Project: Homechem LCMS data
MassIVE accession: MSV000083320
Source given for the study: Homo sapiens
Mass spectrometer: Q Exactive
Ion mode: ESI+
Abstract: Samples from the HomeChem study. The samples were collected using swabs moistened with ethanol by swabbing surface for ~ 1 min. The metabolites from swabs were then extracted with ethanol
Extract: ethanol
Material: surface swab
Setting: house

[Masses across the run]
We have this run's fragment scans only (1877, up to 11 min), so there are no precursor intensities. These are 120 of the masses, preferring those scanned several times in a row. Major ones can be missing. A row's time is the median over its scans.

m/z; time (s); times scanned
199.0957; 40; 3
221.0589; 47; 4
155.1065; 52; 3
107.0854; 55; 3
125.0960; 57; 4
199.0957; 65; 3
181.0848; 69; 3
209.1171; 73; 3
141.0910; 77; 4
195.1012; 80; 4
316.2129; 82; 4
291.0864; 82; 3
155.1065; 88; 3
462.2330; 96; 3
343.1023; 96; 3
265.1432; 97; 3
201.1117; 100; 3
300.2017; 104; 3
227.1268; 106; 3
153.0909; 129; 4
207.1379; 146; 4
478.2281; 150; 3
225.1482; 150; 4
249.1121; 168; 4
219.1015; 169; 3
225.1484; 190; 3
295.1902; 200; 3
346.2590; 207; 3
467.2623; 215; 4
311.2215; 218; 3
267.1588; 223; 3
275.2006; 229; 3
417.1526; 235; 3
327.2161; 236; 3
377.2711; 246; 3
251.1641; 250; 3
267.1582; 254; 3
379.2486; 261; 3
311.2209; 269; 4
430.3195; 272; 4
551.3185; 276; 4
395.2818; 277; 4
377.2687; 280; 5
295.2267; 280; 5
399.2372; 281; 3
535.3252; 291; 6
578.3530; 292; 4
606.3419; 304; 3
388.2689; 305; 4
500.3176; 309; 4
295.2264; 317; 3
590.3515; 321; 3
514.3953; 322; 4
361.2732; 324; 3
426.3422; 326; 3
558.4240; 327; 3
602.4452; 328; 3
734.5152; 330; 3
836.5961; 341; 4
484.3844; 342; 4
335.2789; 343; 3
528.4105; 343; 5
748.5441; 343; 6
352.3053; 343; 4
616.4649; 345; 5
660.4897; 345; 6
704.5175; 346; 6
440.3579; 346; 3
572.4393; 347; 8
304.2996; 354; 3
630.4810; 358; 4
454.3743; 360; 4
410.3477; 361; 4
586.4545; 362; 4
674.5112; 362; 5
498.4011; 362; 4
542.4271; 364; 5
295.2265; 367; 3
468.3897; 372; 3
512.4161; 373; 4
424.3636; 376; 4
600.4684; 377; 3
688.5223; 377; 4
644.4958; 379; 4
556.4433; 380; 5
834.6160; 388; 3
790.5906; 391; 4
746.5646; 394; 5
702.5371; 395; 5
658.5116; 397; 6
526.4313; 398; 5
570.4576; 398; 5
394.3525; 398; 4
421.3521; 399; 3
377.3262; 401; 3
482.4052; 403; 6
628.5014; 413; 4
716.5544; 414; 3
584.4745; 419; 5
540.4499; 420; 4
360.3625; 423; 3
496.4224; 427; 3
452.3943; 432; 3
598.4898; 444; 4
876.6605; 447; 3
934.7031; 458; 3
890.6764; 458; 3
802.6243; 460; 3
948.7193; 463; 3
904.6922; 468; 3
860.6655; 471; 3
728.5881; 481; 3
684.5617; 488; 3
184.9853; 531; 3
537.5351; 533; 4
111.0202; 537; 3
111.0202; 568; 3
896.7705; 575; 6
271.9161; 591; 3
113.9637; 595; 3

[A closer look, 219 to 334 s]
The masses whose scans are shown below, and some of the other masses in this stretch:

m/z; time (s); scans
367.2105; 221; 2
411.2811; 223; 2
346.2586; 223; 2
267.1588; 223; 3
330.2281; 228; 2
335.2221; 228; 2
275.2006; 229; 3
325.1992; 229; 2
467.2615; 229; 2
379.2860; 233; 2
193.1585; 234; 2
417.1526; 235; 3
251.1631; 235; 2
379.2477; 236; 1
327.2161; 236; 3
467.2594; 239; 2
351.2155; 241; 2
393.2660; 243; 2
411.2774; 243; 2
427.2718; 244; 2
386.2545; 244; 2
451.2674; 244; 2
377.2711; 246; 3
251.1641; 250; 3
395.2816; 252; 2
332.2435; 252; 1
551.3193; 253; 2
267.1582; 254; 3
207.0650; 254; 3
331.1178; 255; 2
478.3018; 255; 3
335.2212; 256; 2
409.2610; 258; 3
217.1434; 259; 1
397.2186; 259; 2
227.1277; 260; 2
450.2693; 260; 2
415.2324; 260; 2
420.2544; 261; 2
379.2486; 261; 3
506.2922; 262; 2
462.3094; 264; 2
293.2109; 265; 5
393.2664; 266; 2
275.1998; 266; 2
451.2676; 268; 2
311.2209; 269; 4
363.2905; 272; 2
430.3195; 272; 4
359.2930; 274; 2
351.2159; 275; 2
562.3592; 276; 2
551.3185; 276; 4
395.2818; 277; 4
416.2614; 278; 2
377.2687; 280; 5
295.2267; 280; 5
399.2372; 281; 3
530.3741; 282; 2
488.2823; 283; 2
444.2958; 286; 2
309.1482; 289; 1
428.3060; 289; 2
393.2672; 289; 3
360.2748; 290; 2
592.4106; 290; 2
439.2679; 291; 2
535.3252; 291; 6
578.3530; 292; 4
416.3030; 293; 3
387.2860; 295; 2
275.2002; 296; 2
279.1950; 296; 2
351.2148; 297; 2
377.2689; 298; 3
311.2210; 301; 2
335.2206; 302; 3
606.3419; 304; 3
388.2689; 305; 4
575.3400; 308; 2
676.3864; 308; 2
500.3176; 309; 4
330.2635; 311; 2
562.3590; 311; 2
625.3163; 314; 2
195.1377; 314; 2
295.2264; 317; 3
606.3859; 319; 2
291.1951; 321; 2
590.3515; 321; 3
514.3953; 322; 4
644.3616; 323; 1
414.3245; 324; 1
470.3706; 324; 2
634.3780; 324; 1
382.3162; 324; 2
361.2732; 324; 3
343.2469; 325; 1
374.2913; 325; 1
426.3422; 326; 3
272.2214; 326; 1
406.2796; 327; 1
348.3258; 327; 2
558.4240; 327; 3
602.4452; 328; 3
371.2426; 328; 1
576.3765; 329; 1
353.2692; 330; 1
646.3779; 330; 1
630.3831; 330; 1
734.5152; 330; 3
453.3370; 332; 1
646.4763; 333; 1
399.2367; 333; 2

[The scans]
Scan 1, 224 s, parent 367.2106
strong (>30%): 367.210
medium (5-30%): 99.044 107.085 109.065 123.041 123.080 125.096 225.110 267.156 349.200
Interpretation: The ion is C20H31O6+. A better scan would help confirm this.

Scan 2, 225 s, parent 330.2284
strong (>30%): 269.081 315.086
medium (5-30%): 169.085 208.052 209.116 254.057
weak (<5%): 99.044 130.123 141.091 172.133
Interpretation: Best ion formula, uncertain: C17H32NO5+. A better scan would help confirm this. Some main peaks are unassigned, so the spectrum may be mixed.

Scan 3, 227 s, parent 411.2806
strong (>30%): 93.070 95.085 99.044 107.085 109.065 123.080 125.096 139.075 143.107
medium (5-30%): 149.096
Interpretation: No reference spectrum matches. No confident formula. By mass alone: 143.107 C8H15O2+, 125.096 C8H13O+, 123.080 C8H11O+, 107.085 C8H11+, 93.070 C7H9+.

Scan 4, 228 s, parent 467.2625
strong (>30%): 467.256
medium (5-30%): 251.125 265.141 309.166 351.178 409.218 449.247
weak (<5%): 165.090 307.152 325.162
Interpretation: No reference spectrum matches. No confident formula.

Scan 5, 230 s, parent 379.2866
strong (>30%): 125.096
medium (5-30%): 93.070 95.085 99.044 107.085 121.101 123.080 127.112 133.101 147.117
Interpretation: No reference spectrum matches. Formula candidates: C20H43O4S+ 0.86. Top candidate: [M+H]+ of C20H42O4S. If C20H43O4S+: assigned product ions: 133.101 C10H13+, 125.096 C8H13O+, 121.101 C9H13+, 99.044 C5H7O2+.

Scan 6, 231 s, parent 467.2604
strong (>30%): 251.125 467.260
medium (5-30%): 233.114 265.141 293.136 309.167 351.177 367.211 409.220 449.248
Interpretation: Best ion formula, uncertain: C23H40NaO8+. A better scan would help confirm this.

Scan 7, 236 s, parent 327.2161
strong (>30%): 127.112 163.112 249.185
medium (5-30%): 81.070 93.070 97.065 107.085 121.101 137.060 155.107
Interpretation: Assigned product ions: 249.185 C16H25O2+, 163.112 C11H15O+, 127.112 C8H15O+. C18H31O5+; most likely C18H30O5 as [M+H]+. No structure assigned.

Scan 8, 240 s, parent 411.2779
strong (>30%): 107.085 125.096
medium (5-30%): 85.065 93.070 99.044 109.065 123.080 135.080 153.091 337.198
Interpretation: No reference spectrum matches. No confident formula. By mass alone: 125.096 C8H13O+, 109.065 C7H9O+, 107.085 C8H11+, 93.070 C7H9+, 85.065 C5H9O+.

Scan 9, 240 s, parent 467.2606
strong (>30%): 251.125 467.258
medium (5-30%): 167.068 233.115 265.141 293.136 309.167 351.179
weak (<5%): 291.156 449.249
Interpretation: Best ion formula, uncertain: C23H40NaO8+. A better scan would help confirm this.

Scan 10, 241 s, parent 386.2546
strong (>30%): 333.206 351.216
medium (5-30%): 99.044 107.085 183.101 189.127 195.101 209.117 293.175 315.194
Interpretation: Assigned product ions: 351.216 C20H31O5+, 333.206 C20H29O4+. Best ion formula, uncertain: C20H36NO6+.

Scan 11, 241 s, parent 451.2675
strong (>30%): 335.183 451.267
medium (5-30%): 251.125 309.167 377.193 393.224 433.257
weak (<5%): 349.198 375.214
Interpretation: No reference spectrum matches. Formula candidates: C23H40NaO7+ 0.34.

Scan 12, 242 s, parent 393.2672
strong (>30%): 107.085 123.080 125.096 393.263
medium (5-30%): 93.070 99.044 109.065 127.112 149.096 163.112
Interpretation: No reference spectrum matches. Formula candidates: C20H41O5S+ 0.80. Top candidate: [M+H]+ of C20H40O5S. If C20H41O5S+: assigned product ions: 125.096 C8H13O+, 123.080 C8H11O+, 107.085 C8H11+.

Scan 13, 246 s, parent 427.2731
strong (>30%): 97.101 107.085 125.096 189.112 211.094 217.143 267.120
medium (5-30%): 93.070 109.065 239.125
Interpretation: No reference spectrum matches. No confident formula. By mass alone: 125.096 C8H13O+, 109.065 C7H9O+, 107.085 C8H11+, 97.101 C7H13+, 93.070 C7H9+.

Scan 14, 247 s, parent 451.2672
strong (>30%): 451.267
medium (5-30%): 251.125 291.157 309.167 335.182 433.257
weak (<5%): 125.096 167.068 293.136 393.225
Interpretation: Best ion formula, uncertain: C23H40NaO7+. This spectrum alone may not be enough to confirm it.

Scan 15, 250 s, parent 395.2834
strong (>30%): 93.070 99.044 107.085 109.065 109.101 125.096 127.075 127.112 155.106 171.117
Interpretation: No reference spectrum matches. No confident formula. By mass alone: 171.117 C13H15+, 127.112 C8H15O+, 125.096 C8H13O+, 107.085 C8H11+, 99.044 C5H7O2+.

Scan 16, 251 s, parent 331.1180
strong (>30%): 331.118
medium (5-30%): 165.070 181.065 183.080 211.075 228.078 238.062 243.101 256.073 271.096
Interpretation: Assigned ions: 211.075 C14H11O2+, 183.080 C13H11O+. C18H19O6+; most likely C18H18O6 as [M+H]+. No structure assigned.

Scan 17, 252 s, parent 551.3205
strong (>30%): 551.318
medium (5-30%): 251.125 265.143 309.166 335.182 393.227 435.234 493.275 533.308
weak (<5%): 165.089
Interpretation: Assigned product ions: 435.234 C22H36NaO7+, 335.182 C17H28NaO5+, 251.125 C12H20NaO4+. Best ion formula, uncertain: C28H48NaO9+.

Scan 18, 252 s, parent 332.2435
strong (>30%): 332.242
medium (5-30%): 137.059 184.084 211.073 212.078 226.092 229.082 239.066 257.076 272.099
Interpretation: Best ion formula, uncertain: C17H34NO5+. A better scan would help confirm this.

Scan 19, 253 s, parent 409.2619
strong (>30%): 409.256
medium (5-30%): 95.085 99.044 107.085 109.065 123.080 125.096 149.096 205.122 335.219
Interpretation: Best ion formula, uncertain: C19H38NO8+. What was isolated is the M+1 isotope of that ion.

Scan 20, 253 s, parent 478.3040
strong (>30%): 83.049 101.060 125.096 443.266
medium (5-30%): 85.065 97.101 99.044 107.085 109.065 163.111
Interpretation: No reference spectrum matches. No confident formula. Precursor loses H2O + NH3 to 443.266. By mass alone: 125.096 C8H13O+, 109.065 C7H9O+, 107.085 C8H11+, 101.060 C5H9O2+, 83.049 C5H7O+.

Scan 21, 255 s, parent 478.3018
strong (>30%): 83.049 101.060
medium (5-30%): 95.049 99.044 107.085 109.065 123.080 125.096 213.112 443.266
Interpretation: Peaks explained: 109.065 C7H9O+, 107.085 C8H11+, 101.060 C5H9O2+, 99.044 C5H7O2+, 95.049 C6H7O+, 83.049 C5H7O+. Best ion formula, uncertain: C23H44NO9+.

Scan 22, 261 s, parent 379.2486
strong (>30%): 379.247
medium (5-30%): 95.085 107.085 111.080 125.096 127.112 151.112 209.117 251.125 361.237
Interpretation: Assigned product ions: 361.237 C22H33O4+, 125.096 C8H13O+. C22H35O5+; most likely C22H34O5 as [M+H]+. No structure assigned.

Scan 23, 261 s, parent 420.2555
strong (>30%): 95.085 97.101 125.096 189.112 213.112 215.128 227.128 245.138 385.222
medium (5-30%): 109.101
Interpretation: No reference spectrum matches. No confident formula. By mass alone: 125.096 C8H13O+, 109.101 C8H13+, 97.101 C7H13+, 95.085 C7H11+.

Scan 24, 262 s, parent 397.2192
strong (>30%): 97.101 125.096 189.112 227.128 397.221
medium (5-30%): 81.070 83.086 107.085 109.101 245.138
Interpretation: Best ion formula, uncertain: C19H34NaO7+. Another ion of the same compound would help confirm this.

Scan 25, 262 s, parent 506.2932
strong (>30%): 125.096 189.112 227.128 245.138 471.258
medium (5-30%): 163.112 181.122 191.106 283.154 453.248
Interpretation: Assigned product ions: 471.258 C24H39O9+, 453.248 C24H37O8+, 245.138 C12H21O5+, 227.128 C12H19O4+, 189.112 C9H17O4+, 125.096 C8H13O+. Best ion formula, uncertain: C24H44NO10+.

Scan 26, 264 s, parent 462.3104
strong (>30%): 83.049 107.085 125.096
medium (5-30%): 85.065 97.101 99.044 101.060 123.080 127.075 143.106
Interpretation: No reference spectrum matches. Formula candidates: C29H40N3O2+ 0.19. By mass alone: 143.106 C8H15O2+, 125.096 C8H13O+, 107.085 C8H11+, 101.060 C5H9O2+, 83.049 C5H7O+.

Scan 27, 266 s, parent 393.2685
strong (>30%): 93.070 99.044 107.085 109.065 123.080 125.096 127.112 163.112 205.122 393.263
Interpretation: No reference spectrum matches. No confident formula. By mass alone: 163.112 C11H15O+, 127.112 C8H15O+, 125.096 C8H13O+, 123.080 C8H11O+, 99.044 C5H7O2+.

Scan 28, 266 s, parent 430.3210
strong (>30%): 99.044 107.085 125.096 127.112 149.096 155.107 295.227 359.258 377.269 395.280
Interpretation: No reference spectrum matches. No confident formula. By mass alone: 155.107 C9H15O2+, 127.112 C8H15O+, 125.096 C8H13O+, 107.085 C8H11+, 99.044 C5H7O2+.

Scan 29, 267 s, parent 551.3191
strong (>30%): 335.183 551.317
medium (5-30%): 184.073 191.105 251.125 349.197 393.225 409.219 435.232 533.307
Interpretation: Best ion formula, uncertain: C28H48NaO9+.

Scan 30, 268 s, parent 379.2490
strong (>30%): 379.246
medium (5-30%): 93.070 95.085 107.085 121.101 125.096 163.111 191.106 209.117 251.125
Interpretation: C22H35O5+; most likely C22H34O5 as [M+H]+. No structure assigned.

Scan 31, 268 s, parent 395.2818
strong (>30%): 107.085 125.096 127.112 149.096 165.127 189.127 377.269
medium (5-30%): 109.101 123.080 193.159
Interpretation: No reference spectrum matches. Formula candidates: C20H43O5S+ 0.17; C22H40N2O2P+ 0.10. By mass alone: 165.127 C11H17O+, 149.096 C10H13O+, 127.112 C8H15O+, 125.096 C8H13O+, 107.085 C8H11+.

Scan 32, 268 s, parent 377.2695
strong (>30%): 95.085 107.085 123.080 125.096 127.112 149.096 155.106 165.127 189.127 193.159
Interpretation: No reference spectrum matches. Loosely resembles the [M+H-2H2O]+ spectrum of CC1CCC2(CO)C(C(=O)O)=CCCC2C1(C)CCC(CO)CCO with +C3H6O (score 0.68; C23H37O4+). Formula candidates: C23H37O4+ 0.87. If C23H37O4+: peaks explained: 189.127 C13H17O+, 149.096 C10H13O+, 127.112 C8H15O+, 125.096 C8H13O+, 123.080 C8H11O+, 107.085 C8H11+.

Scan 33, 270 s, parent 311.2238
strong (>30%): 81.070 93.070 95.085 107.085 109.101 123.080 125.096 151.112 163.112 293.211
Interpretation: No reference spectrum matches. No confident formula. By mass alone: 109.101 C8H13+, 107.085 C8H11+, 95.085 C7H11+, 93.070 C7H9+, 81.070 C6H9+.

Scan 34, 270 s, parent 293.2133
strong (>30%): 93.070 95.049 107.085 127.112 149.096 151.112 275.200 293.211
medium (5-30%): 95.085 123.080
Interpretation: Peaks explained: 275.200 C18H27O2+, 151.112 C10H15O+, 95.049 C6H7O+. Best ion formula, uncertain: C18H29O3+.

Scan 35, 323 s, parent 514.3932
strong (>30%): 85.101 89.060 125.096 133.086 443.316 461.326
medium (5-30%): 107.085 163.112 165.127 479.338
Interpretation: Best ion formula, uncertain: C25H56NO9+. A better scan would help confirm this.
Possible structures for C25H52O9 [M+NH4]+ (probability):
CCCCCCCCCOCCOCCOCCOCCOCCOCCOCCOCCO 0.34
none of these 0.66

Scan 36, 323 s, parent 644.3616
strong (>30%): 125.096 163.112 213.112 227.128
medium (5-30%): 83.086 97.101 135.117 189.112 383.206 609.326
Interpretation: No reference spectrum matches. Formula candidates: C32H54NO12+ 0.18. Precursor loses H2O + NH3 to 609.326. By mass alone: 163.112 C11H15O+, 135.117 C10H15+, 125.096 C8H13O+, 97.101 C7H13+, 83.086 C6H11+.

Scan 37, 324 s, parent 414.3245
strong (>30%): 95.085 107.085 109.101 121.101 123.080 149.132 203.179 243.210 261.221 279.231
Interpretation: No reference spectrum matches. No confident formula. By mass alone: 149.132 C11H17+, 121.101 C9H13+, 109.101 C8H13+, 107.085 C8H11+, 95.085 C7H11+.

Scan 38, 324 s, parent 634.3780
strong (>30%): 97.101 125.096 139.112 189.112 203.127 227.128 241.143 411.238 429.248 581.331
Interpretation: Peaks explained: 227.128 C12H19O4+, 125.096 C8H13O+. Best ion formula, uncertain: C31H56NO12+.

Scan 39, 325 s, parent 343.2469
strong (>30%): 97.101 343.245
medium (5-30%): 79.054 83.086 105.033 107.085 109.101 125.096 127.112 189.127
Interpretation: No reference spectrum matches. Formula candidates: C19H35O5+ 0.65. Top candidate: [M+H]+ of C19H34O5. If C19H35O5+: fragments: 127.112 C8H15O+, 97.101 C7H13+.

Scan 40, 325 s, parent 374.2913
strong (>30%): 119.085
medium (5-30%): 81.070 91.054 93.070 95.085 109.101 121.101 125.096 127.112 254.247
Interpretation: Best ion formula, uncertain: C20H40NO5+. A better scan would help confirm this.

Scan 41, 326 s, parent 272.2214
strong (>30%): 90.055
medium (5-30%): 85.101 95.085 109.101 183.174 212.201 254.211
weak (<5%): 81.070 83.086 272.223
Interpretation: Fragment formulas: 254.211 C15H28NO2+, 183.174 C12H23O+, 95.085 C7H11+, 90.055 C3H8NO2+. Likely 2-(dodecanoylamino)propanoic acid, CCCCCCCCCCCC(=O)NC(C)C(=O)O or a close isomer (C15H29NO3, [M+H]+).
Possible structures for C15H29NO3 [M+H]+ (probability):
2-(dodecanoylamino)propanoic acid, CCCCCCCCCCCC(=O)NC(C)C(=O)O 0.40
N-Dodecanoyl-N-methylglycine, CCCCCCCCCCCC(=O)N(C)CC(=O)O 0.17
none of these 0.43

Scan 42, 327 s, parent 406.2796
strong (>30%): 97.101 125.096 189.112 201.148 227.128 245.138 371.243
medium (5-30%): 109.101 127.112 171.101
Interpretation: Fragment formulas: 245.138 C12H21O5+, 201.148 C11H21O3+, 125.096 C8H13O+. Best ion formula, uncertain: C20H40NO7+.

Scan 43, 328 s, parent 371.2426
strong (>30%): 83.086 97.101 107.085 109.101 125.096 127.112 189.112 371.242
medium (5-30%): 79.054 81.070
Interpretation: Fragments: 125.096 C8H13O+, 97.101 C7H13+. C20H35O6+; most likely C20H34O6 as [M+H]+. No structure assigned.

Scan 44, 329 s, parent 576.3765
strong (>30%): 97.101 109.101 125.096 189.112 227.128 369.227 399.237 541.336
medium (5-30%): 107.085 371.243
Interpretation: Assigned ions: 227.128 C12H19O4+, 189.112 C9H17O4+, 125.096 C8H13O+, 109.101 C8H13+. Best ion formula, uncertain: C29H54NO10+.

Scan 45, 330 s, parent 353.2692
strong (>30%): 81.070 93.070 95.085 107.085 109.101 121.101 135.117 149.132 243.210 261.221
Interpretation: Peaks explained: 261.221 C18H29O+, 121.101 C9H13+, 107.085 C8H11+, 95.085 C7H11+, 93.070 C7H9+, 81.070 C6H9+. Tentatively the lipid MG 18:3 (C21H36O4, [M+H]+).

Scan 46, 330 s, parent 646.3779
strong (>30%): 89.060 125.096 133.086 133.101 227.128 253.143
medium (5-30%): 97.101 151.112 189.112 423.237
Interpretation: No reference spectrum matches. Formula candidates: C32H56NO12+ 0.22. By mass alone: 133.101 C10H13+, 133.086 C6H13O3+, 125.096 C8H13O+, 97.101 C7H13+, 89.060 C4H9O2+.

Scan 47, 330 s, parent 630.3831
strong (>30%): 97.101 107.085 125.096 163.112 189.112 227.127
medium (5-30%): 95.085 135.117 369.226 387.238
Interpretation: Peaks explained: 227.127 C12H19O4+, 163.112 C11H15O+, 125.096 C8H13O+. C32H56NO11+; most likely C32H52O11 as [M+NH4]+. No structure assigned.

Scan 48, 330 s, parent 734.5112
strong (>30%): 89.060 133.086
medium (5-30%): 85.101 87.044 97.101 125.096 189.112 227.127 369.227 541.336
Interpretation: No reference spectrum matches. No confident formula. By mass alone: 133.086 C6H13O3+, 125.096 C8H13O+, 97.101 C7H13+, 89.060 C4H9O2+, 85.101 C6H13+.

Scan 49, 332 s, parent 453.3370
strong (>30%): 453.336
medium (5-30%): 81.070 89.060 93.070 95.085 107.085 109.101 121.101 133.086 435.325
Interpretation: Best ion formula, uncertain: C30H45O3+. A better scan would help confirm this.

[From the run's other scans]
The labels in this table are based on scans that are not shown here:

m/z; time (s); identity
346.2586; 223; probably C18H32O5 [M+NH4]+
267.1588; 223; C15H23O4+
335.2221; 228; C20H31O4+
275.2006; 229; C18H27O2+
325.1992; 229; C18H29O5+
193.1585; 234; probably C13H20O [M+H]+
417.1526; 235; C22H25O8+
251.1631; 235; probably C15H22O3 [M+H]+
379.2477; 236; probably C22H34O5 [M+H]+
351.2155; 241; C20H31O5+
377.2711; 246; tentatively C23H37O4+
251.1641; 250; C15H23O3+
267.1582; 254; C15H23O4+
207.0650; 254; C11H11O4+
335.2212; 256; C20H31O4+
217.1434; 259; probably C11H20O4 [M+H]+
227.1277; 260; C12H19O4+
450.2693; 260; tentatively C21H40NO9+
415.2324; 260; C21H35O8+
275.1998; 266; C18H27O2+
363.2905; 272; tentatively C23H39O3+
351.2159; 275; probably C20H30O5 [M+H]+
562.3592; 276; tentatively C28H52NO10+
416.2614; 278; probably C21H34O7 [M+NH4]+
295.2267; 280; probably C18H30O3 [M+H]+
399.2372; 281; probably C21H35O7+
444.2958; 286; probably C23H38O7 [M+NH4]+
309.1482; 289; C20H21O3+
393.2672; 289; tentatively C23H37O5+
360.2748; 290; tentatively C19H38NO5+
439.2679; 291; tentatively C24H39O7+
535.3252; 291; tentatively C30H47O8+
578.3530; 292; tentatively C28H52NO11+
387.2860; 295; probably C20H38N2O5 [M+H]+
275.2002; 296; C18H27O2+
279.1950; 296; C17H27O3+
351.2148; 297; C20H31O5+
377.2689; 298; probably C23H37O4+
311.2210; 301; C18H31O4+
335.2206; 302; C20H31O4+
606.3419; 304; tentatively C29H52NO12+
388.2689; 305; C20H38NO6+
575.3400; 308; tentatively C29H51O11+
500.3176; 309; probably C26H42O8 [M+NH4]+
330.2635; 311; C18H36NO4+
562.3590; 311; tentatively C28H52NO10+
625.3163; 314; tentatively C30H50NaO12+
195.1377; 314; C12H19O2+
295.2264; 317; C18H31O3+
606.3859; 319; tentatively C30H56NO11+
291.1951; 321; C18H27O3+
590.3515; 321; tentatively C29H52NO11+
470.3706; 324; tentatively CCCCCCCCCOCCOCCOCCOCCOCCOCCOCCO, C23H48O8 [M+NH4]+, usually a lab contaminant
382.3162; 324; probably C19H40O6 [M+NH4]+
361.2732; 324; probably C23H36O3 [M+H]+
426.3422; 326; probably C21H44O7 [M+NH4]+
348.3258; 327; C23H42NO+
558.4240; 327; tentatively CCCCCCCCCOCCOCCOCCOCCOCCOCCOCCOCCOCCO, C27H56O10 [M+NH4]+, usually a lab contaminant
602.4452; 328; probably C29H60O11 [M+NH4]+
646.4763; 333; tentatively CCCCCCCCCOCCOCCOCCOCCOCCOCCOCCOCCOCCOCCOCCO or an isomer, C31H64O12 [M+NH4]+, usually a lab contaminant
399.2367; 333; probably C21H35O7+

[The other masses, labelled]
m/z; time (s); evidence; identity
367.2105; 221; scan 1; probably C20H31O6+
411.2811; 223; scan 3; unassigned
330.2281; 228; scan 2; tentatively C17H32NO5+ (the spectrum may be mixed)
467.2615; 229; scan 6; tentatively C23H40NaO8+
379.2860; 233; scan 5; unassigned
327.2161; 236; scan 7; probably C18H30O5 [M+H]+
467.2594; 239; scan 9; tentatively C23H40NaO8+
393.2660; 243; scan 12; unassigned
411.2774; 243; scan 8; unassigned
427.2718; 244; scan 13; unassigned
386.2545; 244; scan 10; tentatively C20H36NO6+
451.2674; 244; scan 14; tentatively C23H40NaO7+
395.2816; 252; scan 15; unassigned
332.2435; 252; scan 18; tentatively C17H34NO5+
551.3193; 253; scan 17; tentatively C28H48NaO9+
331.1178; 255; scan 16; probably C18H18O6 [M+H]+
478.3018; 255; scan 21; tentatively C23H44NO9+
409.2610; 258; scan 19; perhaps an isotope peak of C19H38NO8+
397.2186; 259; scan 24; tentatively C19H34NaO7+
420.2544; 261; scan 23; unassigned
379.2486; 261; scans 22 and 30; probably C22H34O5 [M+H]+
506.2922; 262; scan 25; tentatively C24H44NO10+
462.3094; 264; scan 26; unassigned
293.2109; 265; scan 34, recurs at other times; tentatively C18H29O3+ (perhaps background, or a peak's tail)
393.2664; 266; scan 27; unassigned
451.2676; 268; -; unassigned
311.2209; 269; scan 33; unassigned
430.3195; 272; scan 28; unassigned
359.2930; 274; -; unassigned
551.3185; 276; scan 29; tentatively C28H48NaO9+
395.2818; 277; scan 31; unassigned
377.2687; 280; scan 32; unassigned
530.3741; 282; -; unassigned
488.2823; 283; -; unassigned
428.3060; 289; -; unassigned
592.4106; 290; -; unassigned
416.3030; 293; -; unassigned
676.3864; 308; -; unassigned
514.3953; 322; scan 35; tentatively C25H56NO9+
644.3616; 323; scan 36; unassigned
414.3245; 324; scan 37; unassigned
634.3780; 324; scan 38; tentatively C31H56NO12+
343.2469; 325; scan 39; unassigned
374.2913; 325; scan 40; tentatively C20H40NO5+
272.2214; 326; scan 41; likely 2-(dodecanoylamino)propanoic acid or an isomer, C15H29NO3 [M+H]+
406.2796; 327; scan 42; tentatively C20H40NO7+
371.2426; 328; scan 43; probably C20H34O6 [M+H]+
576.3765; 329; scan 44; tentatively C29H54NO10+
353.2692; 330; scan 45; tentatively MG 18:3, C21H36O4 [M+H]+
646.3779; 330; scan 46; unassigned
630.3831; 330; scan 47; probably C32H52O11 [M+NH4]+
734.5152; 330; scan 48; unassigned
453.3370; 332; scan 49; tentatively C30H45O3+